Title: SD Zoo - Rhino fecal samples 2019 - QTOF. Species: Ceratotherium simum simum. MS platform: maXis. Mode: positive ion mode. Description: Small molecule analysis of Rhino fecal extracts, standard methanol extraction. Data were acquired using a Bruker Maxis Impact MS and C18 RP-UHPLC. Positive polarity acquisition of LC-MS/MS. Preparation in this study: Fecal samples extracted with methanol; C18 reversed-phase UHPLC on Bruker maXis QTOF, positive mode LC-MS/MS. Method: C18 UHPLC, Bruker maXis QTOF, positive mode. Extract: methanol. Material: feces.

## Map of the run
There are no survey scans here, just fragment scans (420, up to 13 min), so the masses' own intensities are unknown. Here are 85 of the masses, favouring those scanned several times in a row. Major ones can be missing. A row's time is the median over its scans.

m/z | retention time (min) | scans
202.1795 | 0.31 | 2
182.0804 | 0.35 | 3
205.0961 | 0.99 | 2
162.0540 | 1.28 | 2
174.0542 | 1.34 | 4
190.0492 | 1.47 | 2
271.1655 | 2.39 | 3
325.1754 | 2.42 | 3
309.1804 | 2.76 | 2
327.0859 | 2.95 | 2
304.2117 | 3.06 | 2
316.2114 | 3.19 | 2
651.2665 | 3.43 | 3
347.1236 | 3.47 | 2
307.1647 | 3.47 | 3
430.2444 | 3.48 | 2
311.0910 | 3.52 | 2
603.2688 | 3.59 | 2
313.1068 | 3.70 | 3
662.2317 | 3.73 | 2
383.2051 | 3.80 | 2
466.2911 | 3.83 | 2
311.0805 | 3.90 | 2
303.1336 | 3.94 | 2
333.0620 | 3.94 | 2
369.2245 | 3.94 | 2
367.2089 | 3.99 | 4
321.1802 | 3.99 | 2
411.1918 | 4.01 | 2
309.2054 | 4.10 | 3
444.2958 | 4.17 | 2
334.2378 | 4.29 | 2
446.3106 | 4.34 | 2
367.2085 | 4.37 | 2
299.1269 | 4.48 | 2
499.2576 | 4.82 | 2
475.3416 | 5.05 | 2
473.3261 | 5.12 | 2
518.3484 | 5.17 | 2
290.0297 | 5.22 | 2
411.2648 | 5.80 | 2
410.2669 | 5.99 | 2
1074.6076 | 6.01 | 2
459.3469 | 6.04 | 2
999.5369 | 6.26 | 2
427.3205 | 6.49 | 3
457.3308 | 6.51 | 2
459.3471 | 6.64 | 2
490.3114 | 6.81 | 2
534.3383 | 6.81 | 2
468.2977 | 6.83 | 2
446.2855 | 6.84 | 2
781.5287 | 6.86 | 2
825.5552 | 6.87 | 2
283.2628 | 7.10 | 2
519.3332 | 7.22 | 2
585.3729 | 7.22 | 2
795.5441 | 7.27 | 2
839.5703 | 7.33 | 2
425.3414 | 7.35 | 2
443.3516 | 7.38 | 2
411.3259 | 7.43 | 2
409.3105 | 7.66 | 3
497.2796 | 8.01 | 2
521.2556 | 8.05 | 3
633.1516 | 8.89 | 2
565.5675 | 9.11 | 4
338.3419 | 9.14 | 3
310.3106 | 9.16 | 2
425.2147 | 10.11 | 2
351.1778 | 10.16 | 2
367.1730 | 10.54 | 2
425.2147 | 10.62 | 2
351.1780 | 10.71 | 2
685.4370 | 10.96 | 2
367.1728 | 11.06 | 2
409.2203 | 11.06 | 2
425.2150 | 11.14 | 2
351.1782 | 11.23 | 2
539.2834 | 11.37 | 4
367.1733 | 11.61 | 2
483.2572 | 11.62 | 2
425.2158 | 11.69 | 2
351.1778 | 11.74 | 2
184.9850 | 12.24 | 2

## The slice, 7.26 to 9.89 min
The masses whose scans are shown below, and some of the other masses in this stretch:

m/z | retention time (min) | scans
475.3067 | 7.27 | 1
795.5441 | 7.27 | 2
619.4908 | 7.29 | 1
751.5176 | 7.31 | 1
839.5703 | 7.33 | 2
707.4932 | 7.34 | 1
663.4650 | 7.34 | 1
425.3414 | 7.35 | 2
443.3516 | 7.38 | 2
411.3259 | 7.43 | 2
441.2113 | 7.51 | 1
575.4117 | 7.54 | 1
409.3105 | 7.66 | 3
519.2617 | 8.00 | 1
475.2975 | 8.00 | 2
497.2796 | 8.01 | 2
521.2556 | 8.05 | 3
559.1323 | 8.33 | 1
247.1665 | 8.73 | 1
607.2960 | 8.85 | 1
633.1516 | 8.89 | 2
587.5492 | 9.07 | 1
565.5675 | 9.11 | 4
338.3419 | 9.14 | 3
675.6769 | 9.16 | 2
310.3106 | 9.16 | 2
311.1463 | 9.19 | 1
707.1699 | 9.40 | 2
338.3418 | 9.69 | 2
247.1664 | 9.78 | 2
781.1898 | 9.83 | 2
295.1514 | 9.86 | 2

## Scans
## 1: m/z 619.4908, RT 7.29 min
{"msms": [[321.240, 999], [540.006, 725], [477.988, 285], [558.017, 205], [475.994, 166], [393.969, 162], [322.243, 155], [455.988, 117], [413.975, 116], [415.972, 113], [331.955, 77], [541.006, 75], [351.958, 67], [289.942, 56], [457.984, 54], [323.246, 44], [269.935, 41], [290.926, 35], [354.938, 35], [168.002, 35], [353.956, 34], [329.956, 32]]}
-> Composition C36H68NaO6+; not identified further. Some main peaks are unassigned, so the spectrum may be mixed.

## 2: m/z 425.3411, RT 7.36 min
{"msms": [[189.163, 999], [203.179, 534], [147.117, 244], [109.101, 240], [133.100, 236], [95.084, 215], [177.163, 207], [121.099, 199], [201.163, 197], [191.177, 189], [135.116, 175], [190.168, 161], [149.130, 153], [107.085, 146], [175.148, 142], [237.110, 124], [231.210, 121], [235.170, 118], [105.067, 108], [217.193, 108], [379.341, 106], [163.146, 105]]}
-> Composition C29H45O2+; not identified further. Class: Prenol lipids.
Assigned peaks:
- 95.084 C7H11+
- 105.067 C8H9+
- 107.085 C8H11+
- 109.101 C8H13+
- 121.099 C9H13+
- 133.100 C10H13+
- 135.116 C10H15+
- 147.117 C11H15+
- 149.130 C11H17+
- 163.146 C12H19+
- 175.148 C13H19+
- 177.163 C13H21+
- 189.163 C14H21+
- 191.177 C14H23+
- 201.163 C15H21+
- 203.179 C15H23+
- 217.193 C16H25+
- 231.210 C17H27+
- 235.170 C15H23O2+

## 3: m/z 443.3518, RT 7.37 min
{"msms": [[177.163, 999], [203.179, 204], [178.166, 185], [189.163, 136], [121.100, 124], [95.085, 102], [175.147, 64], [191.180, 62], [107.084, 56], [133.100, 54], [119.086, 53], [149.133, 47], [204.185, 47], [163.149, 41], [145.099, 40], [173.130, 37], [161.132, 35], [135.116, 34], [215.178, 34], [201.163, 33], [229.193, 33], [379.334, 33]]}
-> C29H47O3+; most likely C29H46O3 as [M+H]+. No structure assigned. Class: Prenol lipids.
Assigned peaks:
- 95.085 C7H11+
- 107.084 C8H11+
- 119.086 C9H11+
- 121.100 C9H13+
- 133.100 C10H13+
- 149.133 C11H17+
- 163.149 C12H19+
- 175.147 C13H19+
- 177.163 C13H21+
- 189.163 C14H21+
- 191.180 C14H23+
- 203.179 C15H23+

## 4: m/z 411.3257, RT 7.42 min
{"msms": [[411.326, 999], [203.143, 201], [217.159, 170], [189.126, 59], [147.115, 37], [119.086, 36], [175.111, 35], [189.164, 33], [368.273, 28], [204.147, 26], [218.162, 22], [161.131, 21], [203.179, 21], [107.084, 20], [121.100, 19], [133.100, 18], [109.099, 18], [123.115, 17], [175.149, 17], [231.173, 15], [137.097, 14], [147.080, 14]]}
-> Composition C28H43O2+; not identified further.
Assigned peaks:
- 107.084 C8H11+
- 109.099 C8H13+
- 119.086 C9H11+
- 121.100 C9H13+
- 123.115 C9H15+
- 133.100 C10H13+
- 147.080 C10H11O+
- 147.115 C11H15+
- 161.131 C12H17+
- 175.111 C12H15O+
- 189.126 C13H17O+
- 189.164 C14H21+
- 203.143 C14H19O+
- 203.179 C15H23+
- 217.159 C15H21O+
- 231.173 C16H23O+
- 411.326 C28H43O2+ (precursor)

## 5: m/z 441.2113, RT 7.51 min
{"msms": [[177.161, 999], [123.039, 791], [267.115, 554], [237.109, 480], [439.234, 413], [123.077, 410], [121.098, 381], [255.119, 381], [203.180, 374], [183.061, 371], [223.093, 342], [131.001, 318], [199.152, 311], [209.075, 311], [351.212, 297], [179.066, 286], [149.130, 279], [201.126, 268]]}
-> Best ion formula, uncertain: C22H33O9+. This scan alone may not settle the call. Some main peaks are unassigned, so the spectrum may be mixed.

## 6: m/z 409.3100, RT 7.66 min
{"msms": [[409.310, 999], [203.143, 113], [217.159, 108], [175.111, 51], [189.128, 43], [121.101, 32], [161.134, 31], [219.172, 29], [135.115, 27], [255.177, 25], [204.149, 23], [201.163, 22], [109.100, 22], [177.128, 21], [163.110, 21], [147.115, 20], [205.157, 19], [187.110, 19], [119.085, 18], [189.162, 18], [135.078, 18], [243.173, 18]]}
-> C28H41O2+; most likely C28H40O2 as [M+H]+. No structure assigned. This scan alone may not settle the call.
Assigned peaks:
- 109.100 C8H13+
- 119.085 C9H11+
- 121.101 C9H13+
- 135.078 C9H11O+
- 135.115 C10H15+
- 147.115 C11H15+
- 163.110 C11H15O+
- 175.111 C12H15O+
- 177.128 C12H17O+
- 187.110 C13H15O+
- 189.128 C13H17O+
- 189.162 C14H21+
- 201.163 C15H21+
- 203.143 C14H19O+
- 205.157 C14H21O+
- 217.159 C15H21O+
- 219.172 C15H23O+
- 243.173 C17H23O+
- 409.310 C28H41O2+ (precursor)
Candidates for C28H40O2 [M+H]+, with the chance of each:
- 0.22 CC1CC(=O)CC2(C)C1CCC1(C)C2CC=C2C3=C(CCC(C)(C)C3=O)CCC21C
- 0.11 CC1(C)CC(=O)C2=C(C1)C1=CCC3C(C)(CCC4C(C)(C)C(=O)CCC43C)C1CC2
- 0.67 not listed

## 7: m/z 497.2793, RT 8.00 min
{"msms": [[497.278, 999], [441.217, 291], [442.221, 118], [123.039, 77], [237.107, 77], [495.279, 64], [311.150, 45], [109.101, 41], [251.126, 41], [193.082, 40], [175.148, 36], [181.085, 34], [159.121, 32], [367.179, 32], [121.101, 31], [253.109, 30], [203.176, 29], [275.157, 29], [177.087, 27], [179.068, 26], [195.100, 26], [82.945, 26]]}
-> [M+H]+ of C24H40N4O5S; best candidate, uncertain: Cc1c(C)c(S(=O)(=O)NC(N)=NCCCC(N)C(=O)OC(C)(C)C)c(C)c2c1OC(C)(C)CC2. This scan alone may not settle the call.
Assigned peaks:
- 109.101 C8H13+
- 121.101 C9H13+
- 123.039 C2H7N2O4+
- 159.121 C6H15N4O+
- 177.087 C6H13N2O4+
- 179.068 C10H11O3+
- 181.085 C10H13O3+
- 193.082 C6H13N2O5+
- 195.100 C11H15O3+
- 311.150 C14H23N4O2S+
- 441.217 C20H33N4O5S+ loss of C4H8
- 497.278 C24H41N4O5S+ (precursor)
Candidates for C24H40N4O5S [M+H]+, with the chance of each:
- 0.53 Cc1c(C)c(S(=O)(=O)NC(N)=NCCCC(N)C(=O)OC(C)(C)C)c(C)c2c1OC(C)(C)CC2
- 0.47 not listed

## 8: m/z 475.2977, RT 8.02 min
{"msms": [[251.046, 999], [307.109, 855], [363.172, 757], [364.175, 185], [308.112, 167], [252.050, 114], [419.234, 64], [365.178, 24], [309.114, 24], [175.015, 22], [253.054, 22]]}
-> C28H44O4P+; most likely C28H43O4P as [M+H]+. No structure assigned. Class: Organic phosphoric acids and derivatives.
Assigned peaks:
- 307.109 C16H20O4P+
- 363.172 C20H28O4P+
- 419.234 C24H36O4P+ loss of C4H8

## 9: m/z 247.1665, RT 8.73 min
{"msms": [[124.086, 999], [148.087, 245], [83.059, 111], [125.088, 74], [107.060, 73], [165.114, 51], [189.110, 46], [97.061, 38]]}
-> Best ion formula, uncertain: C12H19N6+.
Assigned peaks:
- 83.059 C4H7N2+
- 107.060 C6H7N2+
- 124.086 C6H10N3+
- 148.087 C8H10N3+ loss of C4H9N3
- 189.110 C10H13N4+ loss of C2H6N2

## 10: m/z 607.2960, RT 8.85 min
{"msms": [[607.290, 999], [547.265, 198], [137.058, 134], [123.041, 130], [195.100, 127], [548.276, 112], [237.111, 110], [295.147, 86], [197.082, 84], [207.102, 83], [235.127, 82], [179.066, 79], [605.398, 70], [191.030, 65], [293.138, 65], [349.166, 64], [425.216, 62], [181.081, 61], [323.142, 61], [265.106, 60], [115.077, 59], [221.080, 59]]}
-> Best ion formula, uncertain: C36H39N4O5+. This scan alone may not settle the call.
Assigned peaks:
- 123.041 C2H7N2O4+
- 137.058 C8H9O2+
- 179.066 C5H11N2O5+
- 181.081 C5H13N2O5+
- 195.100 C11H15O3+
- 197.082 C11H9N4+
- 235.127 C9H19N2O5+
- 295.147 C23H19+
- 323.142 C24H19O+
- 547.265 C34H35N4O3+ loss of C2H4O2
- 607.290 C36H39N4O5+ (precursor)

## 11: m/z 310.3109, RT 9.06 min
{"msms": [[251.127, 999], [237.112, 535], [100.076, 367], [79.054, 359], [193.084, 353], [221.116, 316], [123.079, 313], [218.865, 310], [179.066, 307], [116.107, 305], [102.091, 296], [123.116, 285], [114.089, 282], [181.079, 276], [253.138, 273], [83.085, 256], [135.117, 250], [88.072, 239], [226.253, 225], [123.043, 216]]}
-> Composition C20H40NO+; not identified further. This scan alone may not settle the call. Some main peaks are unassigned, so the spectrum may be mixed.

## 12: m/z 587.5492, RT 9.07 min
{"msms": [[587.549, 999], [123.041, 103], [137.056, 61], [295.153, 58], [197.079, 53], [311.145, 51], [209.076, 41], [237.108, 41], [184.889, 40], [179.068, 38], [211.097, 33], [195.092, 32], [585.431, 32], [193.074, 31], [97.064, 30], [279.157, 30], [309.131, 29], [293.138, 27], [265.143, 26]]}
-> Best ion formula, uncertain: C36H72N2NaO2+. This ion alone may not settle the call.

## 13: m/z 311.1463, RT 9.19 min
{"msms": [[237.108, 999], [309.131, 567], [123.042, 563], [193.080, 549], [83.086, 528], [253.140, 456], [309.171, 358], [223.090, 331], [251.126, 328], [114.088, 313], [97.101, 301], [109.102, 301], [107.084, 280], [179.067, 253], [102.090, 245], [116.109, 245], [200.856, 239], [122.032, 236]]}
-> Precursor loses C2H4O2 to 251.126. Fragments with one fitting formula: 109.102 C8H13+, 97.101 C7H13+, 83.086 C6H11+.

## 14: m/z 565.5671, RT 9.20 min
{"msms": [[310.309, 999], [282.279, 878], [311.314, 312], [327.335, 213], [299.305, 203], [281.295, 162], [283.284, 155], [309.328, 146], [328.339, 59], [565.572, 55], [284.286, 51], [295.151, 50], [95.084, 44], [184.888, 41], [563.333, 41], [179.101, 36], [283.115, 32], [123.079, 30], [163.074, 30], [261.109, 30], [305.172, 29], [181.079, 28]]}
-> Likely N-[2-(hexadecanoylamino)ethyl]octadecanamide, CCCCCCCCCCCCCCCCCC(=O)NCCNC(=O)CCCCCCCCCCCCCCC or a close isomer (C36H72N2O2, [M+H]+).
Assigned peaks:
- 95.084 C7H11+
- 281.295 C18H37N2+
- 282.279 C18H36NO+
- 299.305 C18H39N2O+
- 310.309 C20H40NO+
- 327.335 C20H43N2O+

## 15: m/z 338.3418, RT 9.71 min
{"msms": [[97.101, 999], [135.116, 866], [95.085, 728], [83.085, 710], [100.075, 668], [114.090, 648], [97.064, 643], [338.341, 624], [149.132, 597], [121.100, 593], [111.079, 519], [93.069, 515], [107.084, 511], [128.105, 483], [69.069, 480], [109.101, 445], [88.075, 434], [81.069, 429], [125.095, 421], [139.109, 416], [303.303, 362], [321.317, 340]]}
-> C22H44NO+; most likely C22H43NO as [M+H]+. No structure assigned. Class: Fatty Acyls.
Assigned peaks:
- 69.069 C5H9+
- 81.069 C6H9+
- 83.085 C6H11+
- 88.075 C4H10NO+
- 93.069 C7H9+
- 95.085 C7H11+
- 97.064 C6H9O+
- 97.101 C7H13+
- 100.075 C5H10NO+
- 107.084 C8H11+
- 109.101 C8H13+
- 111.079 C7H11O+
- 114.090 C6H12NO+
- 121.100 C9H13+
- 125.095 C8H13O+
- 128.105 C7H14NO+
- 135.116 C10H15+
- 149.132 C11H17+
- 303.303 C22H39+ loss of H2O + NH3
- 338.341 C22H44NO+ (precursor)

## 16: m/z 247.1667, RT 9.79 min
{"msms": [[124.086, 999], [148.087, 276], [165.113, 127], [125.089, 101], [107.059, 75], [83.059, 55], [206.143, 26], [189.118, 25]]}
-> Best ion formula, uncertain: C12H19N6+.
Assigned peaks:
- 83.059 C4H7N2+
- 107.059 C6H7N2+
- 124.086 C6H10N3+
- 148.087 C8H10N3+ loss of C4H9N3
- 165.113 C8H13N4+ loss of C4H6N2

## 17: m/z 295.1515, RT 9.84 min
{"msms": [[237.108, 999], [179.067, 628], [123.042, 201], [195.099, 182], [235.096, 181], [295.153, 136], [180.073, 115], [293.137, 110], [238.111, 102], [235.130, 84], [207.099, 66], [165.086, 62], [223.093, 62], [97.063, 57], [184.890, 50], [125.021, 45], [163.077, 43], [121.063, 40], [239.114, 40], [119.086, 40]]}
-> Best ion formula, uncertain: C14H24NaO5+.
Assigned peaks:
- 165.086 C8H14NaO2+
- 179.067 C8H12NaO3+
- 295.153 C14H24NaO5+ (precursor)
Candidates for C14H24O5 [M+Na]+, with the chance of each:
- 0.16 1,2-bis[(4S)-2,2-dimethyl-1,3-dioxolan-4-yl]but-3-en-2-ol, C=CC(O)(CC1COC(C)(C)O1)C1COC(C)(C)O1
- 0.84 not listed

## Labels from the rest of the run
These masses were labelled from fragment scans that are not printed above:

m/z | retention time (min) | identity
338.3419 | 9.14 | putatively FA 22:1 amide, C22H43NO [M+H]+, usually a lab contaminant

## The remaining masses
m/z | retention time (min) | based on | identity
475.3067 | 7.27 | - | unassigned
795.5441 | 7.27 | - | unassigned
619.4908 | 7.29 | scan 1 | probably C36H68NaO6+ (the spectrum may be mixed)
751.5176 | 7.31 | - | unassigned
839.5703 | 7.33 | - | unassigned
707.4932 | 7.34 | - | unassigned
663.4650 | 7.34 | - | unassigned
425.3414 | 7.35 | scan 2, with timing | probably [M+H-H2O]+ of the molecule that gives 443.3516 (C29H46O3)
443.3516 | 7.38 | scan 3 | probably C29H46O3 [M+H]+
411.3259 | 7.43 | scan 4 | C28H43O2+
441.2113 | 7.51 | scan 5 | tentatively C22H33O9+ (the spectrum may be mixed)
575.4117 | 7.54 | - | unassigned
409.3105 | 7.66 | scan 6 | probably C28H40O2 [M+H]+
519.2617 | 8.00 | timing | probably [M+Na]+ of the molecule that gives 497.2796 (C24H40N4O5S)
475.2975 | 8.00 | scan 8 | probably C28H43O4P [M+H]+
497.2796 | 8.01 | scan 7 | tentatively Cc1c(C)c(S(=O)(=O)NC(N)=NCCCC(N)C(=O)OC(C)(C)C)c(C)c2c1OC(C)(C)CC2, C24H40N4O5S [M+H]+
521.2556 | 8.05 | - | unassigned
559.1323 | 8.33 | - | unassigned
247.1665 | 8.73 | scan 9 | tentatively C12H19N6+
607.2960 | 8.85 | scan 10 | tentatively C36H39N4O5+
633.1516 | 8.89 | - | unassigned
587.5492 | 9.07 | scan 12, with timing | probably [M+Na]+ of the molecule that gives 565.5675 (likely N-[2-(hexadecanoylamino)ethyl]octadecanamide or an isomer), usually a lab contaminant
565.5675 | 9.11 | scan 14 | likely N-[2-(hexadecanoylamino)ethyl]octadecanamide or an isomer, C36H72N2O2 [M+H]+, usually a lab contaminant
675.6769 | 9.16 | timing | probably [2M+H]+ of the molecule that gives 338.3419 (putatively FA 22:1 amide), usually a lab contaminant
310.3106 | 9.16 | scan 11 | probably C20H40NO+ (the spectrum may be mixed)
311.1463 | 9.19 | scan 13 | unassigned
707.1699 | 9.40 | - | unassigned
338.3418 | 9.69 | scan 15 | probably C22H43NO [M+H]+
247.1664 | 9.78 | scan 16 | tentatively C12H19N6+
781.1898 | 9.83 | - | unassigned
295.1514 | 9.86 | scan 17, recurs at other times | tentatively C14H24NaO5+ (perhaps background, or a peak's tail)

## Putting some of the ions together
- At 7.38 min, 2 masses probably come from one molecule, C29H46O3: 443.3516 [M+H]+ and 425.3414 [M+H-H2O]+.
- At 8.01 min, 2 masses probably come from one molecule, tentatively Cc1c(C)c(S(=O)(=O)NC(N)=NCCCC(N)C(=O)OC(C)(C)C)c(C)c2c1OC(C)(C)CC2 (C24H40N4O5S): 497.2796 [M+H]+ and 519.2617 [M+Na]+.
- At 9.11 min, 2 masses probably come from one molecule, likely N-[2-(hexadecanoylamino)ethyl]octadecanamide or an isomer (C36H72N2O2), usually a lab contaminant: 565.5675 [M+H]+ and 587.5492 [M+Na]+.
- At 9.14 min, 2 masses probably come from one molecule, putatively FA 22:1 amide (C22H43NO), usually a lab contaminant: 338.3419 [M+H]+ and 675.6769 [2M+H]+.